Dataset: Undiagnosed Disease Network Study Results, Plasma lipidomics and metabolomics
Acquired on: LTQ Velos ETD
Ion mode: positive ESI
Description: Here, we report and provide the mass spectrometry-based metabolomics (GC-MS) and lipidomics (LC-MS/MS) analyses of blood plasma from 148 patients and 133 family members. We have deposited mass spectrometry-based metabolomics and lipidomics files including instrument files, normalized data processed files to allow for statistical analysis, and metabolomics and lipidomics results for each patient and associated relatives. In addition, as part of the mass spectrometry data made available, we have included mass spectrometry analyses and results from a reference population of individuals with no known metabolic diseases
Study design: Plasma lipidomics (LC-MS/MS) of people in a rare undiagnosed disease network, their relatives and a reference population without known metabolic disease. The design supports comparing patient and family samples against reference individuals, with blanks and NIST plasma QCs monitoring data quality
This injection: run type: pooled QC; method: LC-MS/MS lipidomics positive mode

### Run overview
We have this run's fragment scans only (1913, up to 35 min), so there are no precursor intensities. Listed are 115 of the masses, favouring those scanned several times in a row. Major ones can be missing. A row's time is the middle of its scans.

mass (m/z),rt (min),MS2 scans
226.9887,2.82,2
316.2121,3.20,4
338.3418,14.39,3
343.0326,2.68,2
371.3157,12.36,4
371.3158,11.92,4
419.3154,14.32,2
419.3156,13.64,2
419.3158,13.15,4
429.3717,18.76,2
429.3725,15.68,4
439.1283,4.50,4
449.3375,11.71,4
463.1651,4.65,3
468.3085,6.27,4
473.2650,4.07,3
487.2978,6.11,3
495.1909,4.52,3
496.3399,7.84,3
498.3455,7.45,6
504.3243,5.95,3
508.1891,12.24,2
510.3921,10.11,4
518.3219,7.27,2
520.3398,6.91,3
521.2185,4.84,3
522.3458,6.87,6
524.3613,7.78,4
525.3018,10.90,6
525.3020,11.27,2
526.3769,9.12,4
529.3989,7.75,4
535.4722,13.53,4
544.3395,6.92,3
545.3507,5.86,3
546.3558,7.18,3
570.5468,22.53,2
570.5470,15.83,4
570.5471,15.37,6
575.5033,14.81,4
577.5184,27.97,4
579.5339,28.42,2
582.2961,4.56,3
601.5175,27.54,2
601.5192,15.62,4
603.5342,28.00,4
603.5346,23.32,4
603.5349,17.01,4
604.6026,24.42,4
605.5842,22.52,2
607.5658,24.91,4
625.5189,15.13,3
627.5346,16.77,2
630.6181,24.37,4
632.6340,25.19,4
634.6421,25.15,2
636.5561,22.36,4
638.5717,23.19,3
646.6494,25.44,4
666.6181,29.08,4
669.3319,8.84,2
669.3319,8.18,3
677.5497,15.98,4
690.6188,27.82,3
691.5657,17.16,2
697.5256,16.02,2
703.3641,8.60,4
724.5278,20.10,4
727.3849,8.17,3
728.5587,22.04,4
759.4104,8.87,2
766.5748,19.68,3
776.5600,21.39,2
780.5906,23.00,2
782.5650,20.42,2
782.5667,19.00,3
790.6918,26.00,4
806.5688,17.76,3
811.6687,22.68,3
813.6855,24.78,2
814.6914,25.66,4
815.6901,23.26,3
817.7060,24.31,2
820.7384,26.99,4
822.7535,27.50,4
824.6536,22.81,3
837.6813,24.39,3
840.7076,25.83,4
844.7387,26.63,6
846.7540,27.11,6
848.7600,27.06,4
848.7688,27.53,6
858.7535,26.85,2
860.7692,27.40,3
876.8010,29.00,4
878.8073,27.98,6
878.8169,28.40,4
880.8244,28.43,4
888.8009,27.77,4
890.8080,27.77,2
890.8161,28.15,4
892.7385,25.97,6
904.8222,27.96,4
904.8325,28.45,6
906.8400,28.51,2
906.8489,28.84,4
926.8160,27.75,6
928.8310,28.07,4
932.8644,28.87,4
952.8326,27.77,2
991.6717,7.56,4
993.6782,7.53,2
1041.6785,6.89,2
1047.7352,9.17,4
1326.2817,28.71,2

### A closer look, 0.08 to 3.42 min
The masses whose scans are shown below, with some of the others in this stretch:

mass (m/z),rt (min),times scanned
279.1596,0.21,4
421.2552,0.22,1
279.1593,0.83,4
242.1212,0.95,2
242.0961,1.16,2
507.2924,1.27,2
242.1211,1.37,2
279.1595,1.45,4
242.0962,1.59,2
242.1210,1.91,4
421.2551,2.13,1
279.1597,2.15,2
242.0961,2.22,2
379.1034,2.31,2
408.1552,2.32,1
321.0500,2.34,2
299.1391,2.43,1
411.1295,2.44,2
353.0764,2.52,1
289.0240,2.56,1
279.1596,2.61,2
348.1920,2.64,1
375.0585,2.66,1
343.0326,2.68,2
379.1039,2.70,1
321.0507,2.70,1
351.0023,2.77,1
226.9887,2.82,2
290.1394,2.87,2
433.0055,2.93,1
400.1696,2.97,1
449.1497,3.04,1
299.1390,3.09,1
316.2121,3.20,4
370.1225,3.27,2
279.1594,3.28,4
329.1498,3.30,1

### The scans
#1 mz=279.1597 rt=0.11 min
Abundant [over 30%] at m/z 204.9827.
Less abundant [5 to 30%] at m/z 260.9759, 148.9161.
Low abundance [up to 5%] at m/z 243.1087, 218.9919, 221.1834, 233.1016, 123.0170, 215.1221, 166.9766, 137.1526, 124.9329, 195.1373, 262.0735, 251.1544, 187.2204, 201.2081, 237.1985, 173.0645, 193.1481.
Best ion formula, uncertain: C16H23O4+. This scan alone may not settle the call. Much of the strong signal is not assigned to this ion.

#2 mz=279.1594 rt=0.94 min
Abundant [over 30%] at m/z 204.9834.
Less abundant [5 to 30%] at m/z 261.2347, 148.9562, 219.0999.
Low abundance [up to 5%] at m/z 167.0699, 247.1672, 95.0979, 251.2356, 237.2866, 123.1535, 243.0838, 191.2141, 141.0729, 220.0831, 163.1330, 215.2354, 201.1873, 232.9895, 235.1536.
Best ion formula, uncertain: C16H23O4+. This scan alone may not settle the call. Much of the strong signal is not assigned to this ion.

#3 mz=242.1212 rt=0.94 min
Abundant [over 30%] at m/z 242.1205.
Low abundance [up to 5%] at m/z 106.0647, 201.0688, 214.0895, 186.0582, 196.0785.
C12H20NO2S+; most likely C12H19NO2S as [M+H]+. No structure assigned.
Peak assignments:
  242.1205 = C12H20NO2S+ (precursor)
  214.0895 = C10H16NO2S+ (C2H4 lost)
  196.0785 = C10H14NOS+ (C2H6O lost)
  186.0582 = C8H12NO2S+ (C4H8 lost)
  106.0647 = C7H8N+

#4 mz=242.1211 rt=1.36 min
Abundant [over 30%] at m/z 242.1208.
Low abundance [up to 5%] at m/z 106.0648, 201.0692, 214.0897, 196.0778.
C12H20NO2S+; most likely C12H19NO2S as [M+H]+. No structure assigned. This scan alone may not settle the call.
Ranked candidates for C12H19NO2S [M+H]+:
  CCSc1cc(OC)c(CCN)cc1OC (0.34)
  something else (0.66)
Peak assignments:
  242.1208 = C12H20NO2S+ (precursor)
  214.0897 = C10H16NO2S+ (C2H4 lost)
  106.0648 = C7H8N+

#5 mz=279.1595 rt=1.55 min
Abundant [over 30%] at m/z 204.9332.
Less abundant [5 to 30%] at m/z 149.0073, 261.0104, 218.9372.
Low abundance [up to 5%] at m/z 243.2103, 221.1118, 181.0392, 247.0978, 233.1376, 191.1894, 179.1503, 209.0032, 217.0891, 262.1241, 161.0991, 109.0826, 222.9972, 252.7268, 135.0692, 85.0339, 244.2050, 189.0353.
Best ion formula, uncertain: C16H23O4+. This scan alone may not settle the call. Much of the strong signal is not assigned to this ion.

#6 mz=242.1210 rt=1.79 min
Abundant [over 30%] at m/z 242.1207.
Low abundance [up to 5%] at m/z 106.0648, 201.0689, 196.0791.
Best ion formula, uncertain: C12H20NO2S+. Likely class: Benzene and substituted derivatives.
Peak assignments:
  242.1207 = C12H20NO2S+ (precursor)
  196.0791 = C10H14NOS+ (C2H6O lost)
  106.0648 = C7H8N+

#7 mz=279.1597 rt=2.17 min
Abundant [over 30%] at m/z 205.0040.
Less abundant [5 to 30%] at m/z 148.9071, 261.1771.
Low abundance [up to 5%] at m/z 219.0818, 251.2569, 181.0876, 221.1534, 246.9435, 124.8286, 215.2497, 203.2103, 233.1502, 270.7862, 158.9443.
Best ion formula, uncertain: C16H23O4+. This scan alone may not settle the call. Much of the strong signal is not assigned to this ion.

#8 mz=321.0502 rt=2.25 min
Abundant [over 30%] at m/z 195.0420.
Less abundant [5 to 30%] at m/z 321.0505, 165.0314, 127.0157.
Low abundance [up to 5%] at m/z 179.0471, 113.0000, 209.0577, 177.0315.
Formula candidates: C8H19O9P2+, score 0.62; C14H15ClNaO5+, score 0.16. Top candidate: [M+H]+ of C8H18O9P2. If C8H19O9P2+: assigned product ions: 195.0420 C6H12O5P+, 165.0314 C5H10O4P+, 127.0157 C2H8O4P+. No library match.

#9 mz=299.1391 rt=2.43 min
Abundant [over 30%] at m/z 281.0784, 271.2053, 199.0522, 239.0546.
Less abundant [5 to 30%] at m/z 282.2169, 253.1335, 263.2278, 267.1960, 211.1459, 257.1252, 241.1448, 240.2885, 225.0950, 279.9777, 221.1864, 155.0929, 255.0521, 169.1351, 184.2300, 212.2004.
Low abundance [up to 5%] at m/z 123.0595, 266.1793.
Best ion formula, uncertain: C17H19N2O3+. This scan alone may not settle the call. Much of the strong signal is not assigned to this ion.

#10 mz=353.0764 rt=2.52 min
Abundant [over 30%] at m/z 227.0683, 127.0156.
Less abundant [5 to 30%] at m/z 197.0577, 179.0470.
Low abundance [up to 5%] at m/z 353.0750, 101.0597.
C9H23O10P2+; most likely C9H22O10P2 as [M+H]+. No structure assigned.
Ranked candidates for C9H22O10P2 [M+H]+:
  COP(=O)(OC)OCC(CO)(CO)COP(=O)(OC)OC (in silico) (0.18)
  something else (0.82)
Peak assignments:
  353.0750 = C9H23O10P2+ (precursor)
  227.0683 = C7H16O6P+
  197.0577 = C6H14O5P+
  179.0470 = C6H12O4P+
  127.0156 = C2H8O4P+

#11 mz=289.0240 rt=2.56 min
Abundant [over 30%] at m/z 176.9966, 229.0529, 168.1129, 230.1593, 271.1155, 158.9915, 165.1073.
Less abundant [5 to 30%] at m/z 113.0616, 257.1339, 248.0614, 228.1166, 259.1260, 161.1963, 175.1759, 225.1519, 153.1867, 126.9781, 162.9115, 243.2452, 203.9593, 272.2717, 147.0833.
Best ion formula, uncertain: C7H15O8P2+. This scan alone may not settle the call. Much of the strong signal is not assigned to this ion.

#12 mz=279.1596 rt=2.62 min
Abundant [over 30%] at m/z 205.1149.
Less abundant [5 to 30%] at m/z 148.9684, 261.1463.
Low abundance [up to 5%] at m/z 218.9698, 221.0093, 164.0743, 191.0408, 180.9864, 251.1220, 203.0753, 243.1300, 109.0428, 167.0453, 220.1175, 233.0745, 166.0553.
The ion is C16H23O4+. This scan alone may not settle the call. Much of the strong signal is not assigned to this ion.

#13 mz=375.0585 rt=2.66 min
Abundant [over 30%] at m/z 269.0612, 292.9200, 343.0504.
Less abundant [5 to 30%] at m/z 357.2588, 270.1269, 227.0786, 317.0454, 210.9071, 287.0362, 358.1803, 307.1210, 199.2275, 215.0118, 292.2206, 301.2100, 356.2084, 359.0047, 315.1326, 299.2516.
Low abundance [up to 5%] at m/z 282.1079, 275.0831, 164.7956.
Best ion formula, uncertain: C9H22NaO10P2+. This ion alone may not settle the call. Much of the strong signal is not assigned to this ion.

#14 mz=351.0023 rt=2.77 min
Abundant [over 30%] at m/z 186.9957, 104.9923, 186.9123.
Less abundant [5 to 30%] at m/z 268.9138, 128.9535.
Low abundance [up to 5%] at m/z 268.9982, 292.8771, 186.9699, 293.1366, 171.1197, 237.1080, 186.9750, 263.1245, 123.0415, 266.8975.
Probably not a sample metabolite as such: salt cluster ion, C8H12O8Na5+.

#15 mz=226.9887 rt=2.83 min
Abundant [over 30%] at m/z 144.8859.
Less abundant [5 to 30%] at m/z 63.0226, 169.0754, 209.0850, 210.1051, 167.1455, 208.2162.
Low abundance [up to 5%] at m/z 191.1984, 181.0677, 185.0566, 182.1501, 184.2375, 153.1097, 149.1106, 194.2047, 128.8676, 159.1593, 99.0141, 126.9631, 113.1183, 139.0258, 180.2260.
Likely inorganic or metal-containing ion. This scan alone may not settle the call.

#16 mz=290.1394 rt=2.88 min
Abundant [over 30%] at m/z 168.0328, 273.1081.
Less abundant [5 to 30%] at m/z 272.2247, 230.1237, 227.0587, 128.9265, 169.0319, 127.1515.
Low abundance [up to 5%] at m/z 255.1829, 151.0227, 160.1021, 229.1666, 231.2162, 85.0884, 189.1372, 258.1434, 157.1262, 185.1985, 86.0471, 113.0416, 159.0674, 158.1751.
The ion is C16H20NO4+. This scan alone may not settle the call. Much of the strong signal is not assigned to this ion.

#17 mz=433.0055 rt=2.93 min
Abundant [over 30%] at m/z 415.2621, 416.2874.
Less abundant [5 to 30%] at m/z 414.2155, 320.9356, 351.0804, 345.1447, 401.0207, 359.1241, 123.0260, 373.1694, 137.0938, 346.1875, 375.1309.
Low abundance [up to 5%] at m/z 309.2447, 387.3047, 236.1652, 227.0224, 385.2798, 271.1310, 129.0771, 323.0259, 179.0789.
Probably not a sample metabolite as such: salt cluster ion, C10H15O10Na6+. This scan alone may not settle the call.

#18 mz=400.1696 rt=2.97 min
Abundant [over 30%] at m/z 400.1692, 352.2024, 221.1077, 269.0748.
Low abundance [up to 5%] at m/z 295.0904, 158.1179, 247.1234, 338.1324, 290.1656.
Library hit: Quetiapine Sulfoxide; C21H25N3O3S; [M+H]+; O=S1c2ccccc2N=C(N2CCN(CCOCCO)CC2)c2ccccc21. Stereochemistry is not determined.
Peak assignments:
  400.1692 = C21H26N3O3S+ (precursor)
  352.2024 = C21H26N3O2+ (OS lost)
  295.0904 = C17H15N2OS+
  269.0748 = C15H13N2OS+
  247.1234 = C17H15N2+
  221.1077 = C15H13N2+
  158.1179 = C8H16NO2+

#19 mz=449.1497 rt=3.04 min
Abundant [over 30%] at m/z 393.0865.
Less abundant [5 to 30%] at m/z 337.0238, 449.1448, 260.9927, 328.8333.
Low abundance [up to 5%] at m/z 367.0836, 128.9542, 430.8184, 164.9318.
Mass differences fit C4H8 to 393.0865. Formula candidates: C20H25N4O6S+, score 0.14. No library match.

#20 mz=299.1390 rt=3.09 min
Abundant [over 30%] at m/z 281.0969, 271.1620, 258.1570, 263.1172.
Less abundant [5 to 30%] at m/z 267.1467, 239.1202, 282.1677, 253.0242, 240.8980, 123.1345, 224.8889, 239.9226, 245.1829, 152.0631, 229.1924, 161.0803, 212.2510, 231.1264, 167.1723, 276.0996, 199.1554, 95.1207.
Best ion formula, uncertain: C17H19N2O3+. This scan alone may not settle the call. Much of the strong signal is not assigned to this ion.

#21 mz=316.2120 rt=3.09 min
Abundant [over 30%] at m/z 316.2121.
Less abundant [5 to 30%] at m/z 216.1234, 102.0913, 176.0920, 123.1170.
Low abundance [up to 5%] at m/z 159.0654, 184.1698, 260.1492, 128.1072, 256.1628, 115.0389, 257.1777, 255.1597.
Tentatively COC(=O)CCC(=O)OCCN1C(C)(C)CC(O)CC1(C)C (C16H29NO5, [M+H]+). Likely class: Fatty Acyls.
Ranked candidates for C16H29NO5 [M+H]+:
  COC(=O)CCC(=O)OCCN1C(C)(C)CC(O)CC1(C)C (0.61)
  C=C(CC(=O)OC)OOCCN1C(C)(C)CC(O)CC1(C)C (0.07)
  COC(=O)CCC(=O)OCCN1C(C)(C)CCC(O)C1(C)C (0.05)
  something else (0.27)
Peak assignments:
  316.2121 = C16H30NO5+ (precursor)
  260.1492 = C12H22NO5+ (C4H8 lost)
  216.1234 = C10H18NO4+
  184.1698 = C11H22NO+
  176.0920 = C7H14NO4+
  159.0654 = C7H11O4+
  123.1170 = C9H15+
  102.0913 = C5H12NO+

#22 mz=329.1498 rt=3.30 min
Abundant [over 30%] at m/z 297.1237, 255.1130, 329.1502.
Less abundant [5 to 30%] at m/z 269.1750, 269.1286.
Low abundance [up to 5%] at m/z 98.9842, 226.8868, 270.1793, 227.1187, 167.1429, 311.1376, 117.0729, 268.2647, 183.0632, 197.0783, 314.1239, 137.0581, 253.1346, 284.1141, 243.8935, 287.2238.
C18H21N2O4+; most likely C18H20N2O4 as [M+H]+. No structure assigned.
Ranked candidates for C18H20N2O4 [M+H]+:
  C=CC1=C(C)C(=O)NC1=Cc1[nH]c(C=O)c(CCC(=O)OC)c1C (0.07)
  CCC1=C2CCc3c([nH]c(C=O)c3CCC(=O)OC)C=C2NC1=O (0.07)
  C=CC1=C(C)C(=Cc2[nH]c(C=O)c(CCC(=O)OC)c2C)NC1=O (0.07)
  something else (0.79)
Peak assignments:
  329.1502 = C18H21N2O4+ (precursor)
  297.1237 = C17H17N2O3+ (CH4O lost)
  269.1286 = C16H17N2O2+ (C2H4O2 lost)
  255.1130 = C15H15N2O2+ (C3H6O2 lost)

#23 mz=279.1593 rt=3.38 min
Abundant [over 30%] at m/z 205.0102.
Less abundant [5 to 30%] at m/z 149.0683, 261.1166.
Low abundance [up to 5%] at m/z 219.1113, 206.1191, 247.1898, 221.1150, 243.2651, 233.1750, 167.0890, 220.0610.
The ion is C16H23O4+. This scan alone may not settle the call. Much of the strong signal is not assigned to this ion.

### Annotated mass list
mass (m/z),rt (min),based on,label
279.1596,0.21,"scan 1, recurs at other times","tentatively C16H23O4+ (the spectrum may be mixed) (perhaps background, or a peak's tail)"
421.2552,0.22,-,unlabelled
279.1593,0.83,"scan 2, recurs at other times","tentatively C16H23O4+ (the spectrum may be mixed) (perhaps background, or a peak's tail)"
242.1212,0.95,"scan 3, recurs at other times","probably C12H19NO2S [M+H]+ (perhaps background, or a peak's tail)"
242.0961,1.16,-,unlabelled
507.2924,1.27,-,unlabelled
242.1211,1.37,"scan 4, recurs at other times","probably C12H19NO2S [M+H]+ (perhaps background, or a peak's tail)"
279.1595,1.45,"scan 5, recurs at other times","tentatively C16H23O4+ (the spectrum may be mixed) (perhaps background, or a peak's tail)"
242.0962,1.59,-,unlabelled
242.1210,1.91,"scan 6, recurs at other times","tentatively C12H20NO2S+ (perhaps background, or a peak's tail)"
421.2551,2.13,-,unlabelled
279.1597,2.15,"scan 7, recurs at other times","tentatively C16H23O4+ (the spectrum may be mixed) (perhaps background, or a peak's tail)"
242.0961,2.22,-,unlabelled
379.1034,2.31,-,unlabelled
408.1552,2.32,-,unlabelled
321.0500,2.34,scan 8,unlabelled
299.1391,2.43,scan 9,tentatively C17H19N2O3+ (the spectrum may be mixed)
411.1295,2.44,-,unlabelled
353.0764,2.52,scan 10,probably C9H22O10P2 [M+H]+
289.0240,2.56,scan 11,tentatively C7H15O8P2+ (the spectrum may be mixed)
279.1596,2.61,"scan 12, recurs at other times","probably C16H23O4+ (the spectrum may be mixed) (perhaps background, or a peak's tail)"
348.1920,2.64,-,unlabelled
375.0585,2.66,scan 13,tentatively C9H22NaO10P2+ (the spectrum may be mixed)
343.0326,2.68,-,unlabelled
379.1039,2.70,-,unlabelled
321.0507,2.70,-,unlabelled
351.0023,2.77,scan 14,probably a salt cluster ion
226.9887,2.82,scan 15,probably an inorganic or metal-containing ion
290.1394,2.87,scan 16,probably C16H20NO4+ (the spectrum may be mixed)
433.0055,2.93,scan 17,probably a salt cluster ion
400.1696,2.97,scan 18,"putatively Quetiapine Sulfoxide, C21H25N3O3S [M+H]+"
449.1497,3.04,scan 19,unlabelled
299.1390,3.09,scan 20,tentatively C17H19N2O3+ (the spectrum may be mixed)
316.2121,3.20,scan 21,"tentatively COC(=O)CCC(=O)OCCN1C(C)(C)CC(O)CC1(C)C, C16H29NO5 [M+H]+, usually a lab contaminant"
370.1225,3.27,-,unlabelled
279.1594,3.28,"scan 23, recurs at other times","probably C16H23O4+ (the spectrum may be mixed) (perhaps background, or a peak's tail)"
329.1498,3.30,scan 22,probably C18H20N2O4 [M+H]+